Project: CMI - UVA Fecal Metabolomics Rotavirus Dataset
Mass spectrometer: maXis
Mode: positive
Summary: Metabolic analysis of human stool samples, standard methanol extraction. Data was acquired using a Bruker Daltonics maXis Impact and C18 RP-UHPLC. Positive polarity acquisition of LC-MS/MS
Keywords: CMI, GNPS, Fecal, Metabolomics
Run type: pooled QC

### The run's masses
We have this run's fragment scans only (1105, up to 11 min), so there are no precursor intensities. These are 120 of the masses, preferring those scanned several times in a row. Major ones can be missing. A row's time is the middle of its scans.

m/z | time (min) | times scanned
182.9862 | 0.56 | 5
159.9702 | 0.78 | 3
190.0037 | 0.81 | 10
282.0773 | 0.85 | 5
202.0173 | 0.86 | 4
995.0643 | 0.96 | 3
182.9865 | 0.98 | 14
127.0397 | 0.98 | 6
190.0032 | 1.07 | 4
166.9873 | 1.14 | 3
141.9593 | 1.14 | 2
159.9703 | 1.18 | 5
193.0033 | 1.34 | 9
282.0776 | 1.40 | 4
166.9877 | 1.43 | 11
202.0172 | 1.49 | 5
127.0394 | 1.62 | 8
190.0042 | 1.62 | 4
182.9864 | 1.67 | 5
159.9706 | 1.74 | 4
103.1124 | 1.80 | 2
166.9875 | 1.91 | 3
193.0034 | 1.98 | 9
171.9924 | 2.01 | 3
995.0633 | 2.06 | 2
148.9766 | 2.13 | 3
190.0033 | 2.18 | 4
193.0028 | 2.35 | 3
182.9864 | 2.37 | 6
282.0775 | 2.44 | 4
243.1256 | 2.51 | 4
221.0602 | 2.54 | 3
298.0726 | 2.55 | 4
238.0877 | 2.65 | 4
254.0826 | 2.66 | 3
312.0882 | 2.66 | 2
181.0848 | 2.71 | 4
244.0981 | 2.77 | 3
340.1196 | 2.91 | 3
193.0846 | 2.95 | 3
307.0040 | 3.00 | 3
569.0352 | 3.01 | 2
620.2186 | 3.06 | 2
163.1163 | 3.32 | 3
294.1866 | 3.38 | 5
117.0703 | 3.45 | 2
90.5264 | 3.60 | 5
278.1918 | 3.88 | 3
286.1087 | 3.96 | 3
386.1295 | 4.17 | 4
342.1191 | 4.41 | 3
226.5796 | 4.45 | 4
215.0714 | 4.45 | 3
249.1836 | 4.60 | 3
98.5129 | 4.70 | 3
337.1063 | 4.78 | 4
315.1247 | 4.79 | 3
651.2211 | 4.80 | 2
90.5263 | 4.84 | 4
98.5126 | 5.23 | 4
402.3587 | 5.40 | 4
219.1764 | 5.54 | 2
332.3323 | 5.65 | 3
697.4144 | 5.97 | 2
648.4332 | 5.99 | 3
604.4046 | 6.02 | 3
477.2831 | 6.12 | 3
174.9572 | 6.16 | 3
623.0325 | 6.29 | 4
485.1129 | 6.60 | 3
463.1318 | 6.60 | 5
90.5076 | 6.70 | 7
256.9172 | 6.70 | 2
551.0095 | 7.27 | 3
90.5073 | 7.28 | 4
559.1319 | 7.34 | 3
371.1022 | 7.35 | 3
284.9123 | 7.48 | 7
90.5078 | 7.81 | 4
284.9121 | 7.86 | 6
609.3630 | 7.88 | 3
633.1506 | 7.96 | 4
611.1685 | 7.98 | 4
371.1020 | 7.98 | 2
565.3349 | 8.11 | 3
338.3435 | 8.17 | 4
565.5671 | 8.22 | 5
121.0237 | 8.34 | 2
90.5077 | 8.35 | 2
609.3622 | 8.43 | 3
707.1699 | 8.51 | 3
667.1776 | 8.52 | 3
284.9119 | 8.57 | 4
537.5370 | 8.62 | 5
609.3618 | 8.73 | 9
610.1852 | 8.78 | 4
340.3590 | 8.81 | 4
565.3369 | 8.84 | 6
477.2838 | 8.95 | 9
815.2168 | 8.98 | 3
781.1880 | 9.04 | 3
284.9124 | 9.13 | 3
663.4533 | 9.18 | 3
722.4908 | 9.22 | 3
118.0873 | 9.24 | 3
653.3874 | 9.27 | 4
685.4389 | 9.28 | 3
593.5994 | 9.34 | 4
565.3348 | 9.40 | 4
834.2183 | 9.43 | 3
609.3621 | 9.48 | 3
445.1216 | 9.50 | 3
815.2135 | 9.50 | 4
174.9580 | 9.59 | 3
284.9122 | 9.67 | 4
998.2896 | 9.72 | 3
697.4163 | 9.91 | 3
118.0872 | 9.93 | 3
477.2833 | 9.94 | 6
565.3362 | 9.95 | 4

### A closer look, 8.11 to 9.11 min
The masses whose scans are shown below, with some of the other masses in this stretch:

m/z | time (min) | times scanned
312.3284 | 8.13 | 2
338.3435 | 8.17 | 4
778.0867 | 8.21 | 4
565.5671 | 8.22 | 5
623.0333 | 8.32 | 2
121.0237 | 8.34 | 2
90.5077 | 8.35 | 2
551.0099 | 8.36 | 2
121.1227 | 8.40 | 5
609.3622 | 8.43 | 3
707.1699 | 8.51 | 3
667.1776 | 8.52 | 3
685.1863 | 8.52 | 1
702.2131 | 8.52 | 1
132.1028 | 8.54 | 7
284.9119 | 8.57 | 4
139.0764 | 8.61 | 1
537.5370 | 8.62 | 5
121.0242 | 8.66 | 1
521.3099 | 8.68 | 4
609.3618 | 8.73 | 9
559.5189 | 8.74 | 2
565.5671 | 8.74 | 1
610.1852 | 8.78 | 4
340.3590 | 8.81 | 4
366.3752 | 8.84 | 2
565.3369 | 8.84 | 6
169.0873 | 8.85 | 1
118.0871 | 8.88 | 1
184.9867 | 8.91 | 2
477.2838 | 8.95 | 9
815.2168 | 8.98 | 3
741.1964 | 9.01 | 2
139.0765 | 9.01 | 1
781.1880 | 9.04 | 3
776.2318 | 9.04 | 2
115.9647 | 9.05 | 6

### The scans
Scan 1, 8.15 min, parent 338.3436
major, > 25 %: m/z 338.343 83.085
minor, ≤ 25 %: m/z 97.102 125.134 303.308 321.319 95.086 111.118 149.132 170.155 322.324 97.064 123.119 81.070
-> Likely formula C22H43NO ([M+H]+, ion C22H44NO+).
Annotated peaks:
  m/z 81.070 C6H9+
  m/z 83.085 C6H11+
  m/z 95.086 C7H11+
  m/z 97.102 C7H13+
  m/z 111.118 C8H15+
  m/z 149.132 C11H17+
  m/z 170.155 C10H20NO+
  m/z 338.343 precursor

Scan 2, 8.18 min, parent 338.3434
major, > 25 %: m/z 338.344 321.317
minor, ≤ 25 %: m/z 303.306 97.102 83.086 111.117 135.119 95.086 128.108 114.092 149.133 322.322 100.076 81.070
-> A weak lead: FA 22:1 amide, C22H43NO, [M+H]+.
Annotated peaks:
  m/z 81.070 C6H9+
  m/z 83.086 C6H11+
  m/z 95.086 C7H11+
  m/z 97.102 C7H13+
  m/z 100.076 C5H10NO+
  m/z 111.117 C8H15+
  m/z 114.092 C6H12NO+
  m/z 128.108 C7H14NO+
  m/z 149.133 C11H17+
  m/z 303.306 C22H39+ (H2O + NH3 lost)
  m/z 321.317 C22H41O+ (NH3 lost)
  m/z 338.344 precursor

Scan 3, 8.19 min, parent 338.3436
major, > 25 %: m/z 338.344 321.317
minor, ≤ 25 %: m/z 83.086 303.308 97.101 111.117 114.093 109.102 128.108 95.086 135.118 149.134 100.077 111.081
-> A weak lead: FA 22:1 amide, C22H43NO, [M+H]+.
Annotated peaks:
  m/z 83.086 C6H11+
  m/z 95.086 C7H11+
  m/z 97.101 C7H13+
  m/z 100.077 C5H10NO+
  m/z 109.102 C8H13+
  m/z 111.081 C7H11O+
  m/z 111.117 C8H15+
  m/z 128.108 C7H14NO+
  m/z 135.118 C10H15+
  m/z 321.317 C22H41O+ (NH3 lost)
  m/z 338.344 precursor

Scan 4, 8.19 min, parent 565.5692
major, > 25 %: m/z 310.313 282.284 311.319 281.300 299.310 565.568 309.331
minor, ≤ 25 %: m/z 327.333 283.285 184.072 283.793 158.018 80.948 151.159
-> Ion formula probably C36H73N2O2+.

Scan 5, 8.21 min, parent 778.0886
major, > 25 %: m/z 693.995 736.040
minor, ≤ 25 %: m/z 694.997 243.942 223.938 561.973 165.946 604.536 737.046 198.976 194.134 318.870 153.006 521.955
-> Mass differences fit C3H6 to 736.040.

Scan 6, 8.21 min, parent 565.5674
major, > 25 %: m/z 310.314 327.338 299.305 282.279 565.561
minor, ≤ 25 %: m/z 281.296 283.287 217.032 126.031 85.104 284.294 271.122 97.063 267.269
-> Likely formula C36H72N2O2 ([M+H]+, ion C36H73N2O2+).

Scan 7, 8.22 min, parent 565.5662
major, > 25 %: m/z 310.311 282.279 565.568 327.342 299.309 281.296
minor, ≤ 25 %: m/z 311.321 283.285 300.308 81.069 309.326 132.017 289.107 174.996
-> Likely N-[2-(hexadecanoylamino)ethyl]octadecanamide, CCCCCCCCCCCCCCCCCC(=O)NCCNC(=O)CCCCCCCCCCCCCCC or a close isomer (C36H72N2O2, [M+H]+). Class: Fatty Acyls. This scan alone may not settle the call.
Annotated peaks:
  m/z 281.296 C18H37N2+
  m/z 282.279 C18H36NO+
  m/z 309.326 C20H41N2+
  m/z 310.311 C20H40NO+
  m/z 565.568 precursor

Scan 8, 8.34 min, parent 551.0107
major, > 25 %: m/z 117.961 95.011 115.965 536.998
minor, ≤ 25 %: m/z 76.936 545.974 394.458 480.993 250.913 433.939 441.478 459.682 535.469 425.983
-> Reads as inorganic or metal-containing ion.

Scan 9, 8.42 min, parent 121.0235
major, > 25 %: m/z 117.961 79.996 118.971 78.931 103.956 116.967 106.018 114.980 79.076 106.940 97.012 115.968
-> Reads as inorganic or metal-containing ion.

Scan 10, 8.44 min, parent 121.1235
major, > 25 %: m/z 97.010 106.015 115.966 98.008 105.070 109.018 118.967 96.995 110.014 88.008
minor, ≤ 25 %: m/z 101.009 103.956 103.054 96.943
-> Unknown.

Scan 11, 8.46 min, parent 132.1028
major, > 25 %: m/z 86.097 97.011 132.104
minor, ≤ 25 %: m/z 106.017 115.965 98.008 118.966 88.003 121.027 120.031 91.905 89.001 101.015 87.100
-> The ion is C6H14NO2+. This scan alone may not settle the call.

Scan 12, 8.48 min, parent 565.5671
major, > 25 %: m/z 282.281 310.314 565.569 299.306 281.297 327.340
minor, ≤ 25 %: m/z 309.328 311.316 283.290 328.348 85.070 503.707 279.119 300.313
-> Likely N-[2-(hexadecanoylamino)ethyl]octadecanamide, CCCCCCCCCCCCCCCCCC(=O)NCCNC(=O)CCCCCCCCCCCCCCC or a close isomer (C36H72N2O2, [M+H]+).
Annotated peaks:
  m/z 281.297 C18H37N2+
  m/z 282.281 C18H36NO+
  m/z 299.306 C18H39N2O+
  m/z 309.328 C20H41N2+
  m/z 327.340 C20H43N2O+
  m/z 565.569 precursor

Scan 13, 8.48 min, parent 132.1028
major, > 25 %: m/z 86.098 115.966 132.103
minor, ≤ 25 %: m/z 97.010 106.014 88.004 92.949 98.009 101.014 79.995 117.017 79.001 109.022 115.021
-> Likely formula C6H13NO2 ([M+H]+, ion C6H14NO2+). Class: Carboxylic acids and derivatives. This scan alone may not settle the call.
Possible structures for C6H13NO2 [M+H]+ (probability):
  11% Leucine, CC(C)CC(N)C(=O)O
  5% Isoleucine, CCC(C)C(N)C(=O)O
  3% Norleucine, CCCCC(N)C(=O)O
  81% not listed
Annotated peaks:
  m/z 86.098 C5H12N+ (CH2O2 lost)
  m/z 132.103 precursor

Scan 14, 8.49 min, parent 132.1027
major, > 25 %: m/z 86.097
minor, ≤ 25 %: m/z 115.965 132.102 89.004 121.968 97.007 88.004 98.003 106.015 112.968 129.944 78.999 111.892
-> [M+H]+ of C6H13NO2; a weak lead is Leucine, CC(C)CC(N)C(=O)O or something close to it. Class: Carboxylic acids and derivatives. This scan alone may not settle the call.
Annotated peaks:
  m/z 86.097 C5H12N+ (CH2O2 lost)
  m/z 132.102 precursor

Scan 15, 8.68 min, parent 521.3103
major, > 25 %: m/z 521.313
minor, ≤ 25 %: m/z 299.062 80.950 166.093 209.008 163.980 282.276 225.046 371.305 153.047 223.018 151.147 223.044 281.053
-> Not annotated.

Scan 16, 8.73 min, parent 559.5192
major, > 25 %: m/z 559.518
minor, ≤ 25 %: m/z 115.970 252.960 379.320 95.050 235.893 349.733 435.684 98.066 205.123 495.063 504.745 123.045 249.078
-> The ion is C34H68N2NaO2+. Another ion of the same compound would help confirm this.

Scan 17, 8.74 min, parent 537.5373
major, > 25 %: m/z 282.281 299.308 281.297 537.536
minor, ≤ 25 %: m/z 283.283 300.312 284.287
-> [M+H]+ of C34H68N2O2; a weak lead is N-[2-(hexadecanoylamino)ethyl]hexadecanamide, CCCCCCCCCCCCCCCC(=O)NCCNC(=O)CCCCCCCCCCCCCCC or something close to it. Class: Fatty Acyls.
Annotated peaks:
  m/z 281.297 C18H37N2+
  m/z 282.281 C18H36NO+
  m/z 299.308 C18H39N2O+
  m/z 537.536 precursor

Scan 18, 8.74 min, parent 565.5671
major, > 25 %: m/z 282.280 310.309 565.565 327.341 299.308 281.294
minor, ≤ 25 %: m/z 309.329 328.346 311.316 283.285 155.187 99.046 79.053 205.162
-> Ion formula probably C36H73N2O2+. This spectrum alone may not be enough to confirm it.

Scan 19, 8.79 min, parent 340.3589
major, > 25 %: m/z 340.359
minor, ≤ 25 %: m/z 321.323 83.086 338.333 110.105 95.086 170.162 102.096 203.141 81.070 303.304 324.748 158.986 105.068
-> Unknown.

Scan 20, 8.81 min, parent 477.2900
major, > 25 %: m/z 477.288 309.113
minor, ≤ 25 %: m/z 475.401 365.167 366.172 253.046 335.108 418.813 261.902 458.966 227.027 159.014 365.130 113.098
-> Unknown.

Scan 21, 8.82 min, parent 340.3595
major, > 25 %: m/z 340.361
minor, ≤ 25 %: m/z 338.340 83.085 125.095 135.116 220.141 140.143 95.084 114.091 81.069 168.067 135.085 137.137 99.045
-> Not annotated.

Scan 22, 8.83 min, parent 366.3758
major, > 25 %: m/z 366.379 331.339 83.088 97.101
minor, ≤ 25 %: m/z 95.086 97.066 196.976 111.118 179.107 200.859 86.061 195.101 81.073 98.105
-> Mass differences fit H2O + NH3 to 331.339.

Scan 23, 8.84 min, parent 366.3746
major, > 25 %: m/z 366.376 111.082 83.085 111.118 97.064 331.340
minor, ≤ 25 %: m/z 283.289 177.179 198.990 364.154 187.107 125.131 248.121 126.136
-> Ion formula probably C24H48NO+. Another ion of the same compound would help confirm this.

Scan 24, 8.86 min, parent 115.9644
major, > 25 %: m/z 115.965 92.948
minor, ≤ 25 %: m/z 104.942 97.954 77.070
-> Reads as inorganic or metal-containing ion.

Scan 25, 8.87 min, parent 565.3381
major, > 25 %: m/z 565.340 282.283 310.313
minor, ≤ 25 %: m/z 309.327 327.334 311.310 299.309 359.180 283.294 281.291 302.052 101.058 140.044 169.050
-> Unknown.

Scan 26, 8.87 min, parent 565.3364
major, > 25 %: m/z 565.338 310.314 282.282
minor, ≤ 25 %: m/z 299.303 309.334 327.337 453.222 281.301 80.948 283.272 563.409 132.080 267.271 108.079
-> Not annotated.

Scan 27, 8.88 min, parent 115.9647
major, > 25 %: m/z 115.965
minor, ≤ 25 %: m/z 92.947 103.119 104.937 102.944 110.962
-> Reads as inorganic or metal-containing ion.

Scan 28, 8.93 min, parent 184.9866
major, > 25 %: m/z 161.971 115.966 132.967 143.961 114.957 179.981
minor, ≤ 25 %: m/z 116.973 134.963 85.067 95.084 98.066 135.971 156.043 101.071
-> Reads as inorganic or metal-containing ion.

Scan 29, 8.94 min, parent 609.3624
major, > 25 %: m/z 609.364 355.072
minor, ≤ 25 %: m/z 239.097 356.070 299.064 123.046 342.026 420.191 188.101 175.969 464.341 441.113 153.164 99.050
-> No annotation.

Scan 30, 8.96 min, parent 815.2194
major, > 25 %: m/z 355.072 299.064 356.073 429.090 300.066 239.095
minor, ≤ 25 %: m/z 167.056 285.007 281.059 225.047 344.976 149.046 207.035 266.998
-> Reads as siloxane background ion.

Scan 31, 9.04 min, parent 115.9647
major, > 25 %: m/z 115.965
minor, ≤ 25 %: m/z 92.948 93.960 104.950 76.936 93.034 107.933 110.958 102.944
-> Reads as inorganic or metal-containing ion.

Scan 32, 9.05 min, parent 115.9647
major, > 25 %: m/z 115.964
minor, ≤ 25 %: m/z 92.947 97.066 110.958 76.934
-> Reads as inorganic or metal-containing ion.

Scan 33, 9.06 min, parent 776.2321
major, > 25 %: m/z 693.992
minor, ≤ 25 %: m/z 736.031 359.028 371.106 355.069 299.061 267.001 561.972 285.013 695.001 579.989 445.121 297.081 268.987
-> Reads as siloxane background ion. This scan alone may not settle the call.

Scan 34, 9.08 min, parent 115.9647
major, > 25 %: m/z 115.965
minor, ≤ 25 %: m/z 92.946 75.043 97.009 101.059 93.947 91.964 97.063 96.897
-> Reads as inorganic or metal-containing ion. This scan alone may not settle the call.

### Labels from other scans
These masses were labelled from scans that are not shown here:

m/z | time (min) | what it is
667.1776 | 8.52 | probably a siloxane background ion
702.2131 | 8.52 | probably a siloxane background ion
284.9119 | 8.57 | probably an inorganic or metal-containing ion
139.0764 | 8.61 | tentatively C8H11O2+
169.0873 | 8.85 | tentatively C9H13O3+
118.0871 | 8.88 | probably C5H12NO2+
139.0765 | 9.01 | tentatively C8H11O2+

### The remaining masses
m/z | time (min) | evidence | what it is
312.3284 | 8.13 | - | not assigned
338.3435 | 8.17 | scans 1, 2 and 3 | tentatively FA 22:1 amide, C22H43NO [M+H]+, usually a lab contaminant
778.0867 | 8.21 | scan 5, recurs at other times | not assigned (perhaps background, or a peak's tail)
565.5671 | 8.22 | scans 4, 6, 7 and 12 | likely N-[2-(hexadecanoylamino)ethyl]octadecanamide or an isomer, C36H72N2O2 [M+H]+, usually a lab contaminant
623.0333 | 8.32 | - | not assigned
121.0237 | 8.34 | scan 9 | probably an inorganic or metal-containing ion
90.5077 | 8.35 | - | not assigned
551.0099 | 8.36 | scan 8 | probably an inorganic or metal-containing ion
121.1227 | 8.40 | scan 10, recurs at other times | not assigned (perhaps background, or a peak's tail)
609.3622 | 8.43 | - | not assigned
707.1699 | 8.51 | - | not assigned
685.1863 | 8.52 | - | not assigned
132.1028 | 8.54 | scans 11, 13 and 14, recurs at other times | tentatively Leucine or an isomer, C6H13NO2 [M+H]+ (perhaps background, or a peak's tail)
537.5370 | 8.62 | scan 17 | tentatively N-[2-(hexadecanoylamino)ethyl]hexadecanamide or an isomer, C34H68N2O2 [M+H]+, usually a lab contaminant
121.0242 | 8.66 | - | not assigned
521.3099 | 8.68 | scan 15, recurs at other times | not assigned (perhaps background, or a peak's tail)
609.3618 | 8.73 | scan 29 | not assigned
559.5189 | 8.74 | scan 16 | probably C34H68N2NaO2+
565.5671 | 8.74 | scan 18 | tentatively C36H73N2O2+
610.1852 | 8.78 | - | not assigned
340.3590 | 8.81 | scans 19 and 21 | not assigned
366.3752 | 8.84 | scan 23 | tentatively C24H48NO+
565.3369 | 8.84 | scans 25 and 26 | not assigned
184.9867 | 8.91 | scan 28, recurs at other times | probably an inorganic or metal-containing ion (perhaps background, or a peak's tail)
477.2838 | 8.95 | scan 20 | not assigned
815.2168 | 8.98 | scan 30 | probably a siloxane background ion
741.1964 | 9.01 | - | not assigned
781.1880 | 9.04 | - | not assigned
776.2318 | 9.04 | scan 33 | probably a siloxane background ion
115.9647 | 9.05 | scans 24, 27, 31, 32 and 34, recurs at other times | probably an inorganic or metal-containing ion (perhaps background, or a peak's tail)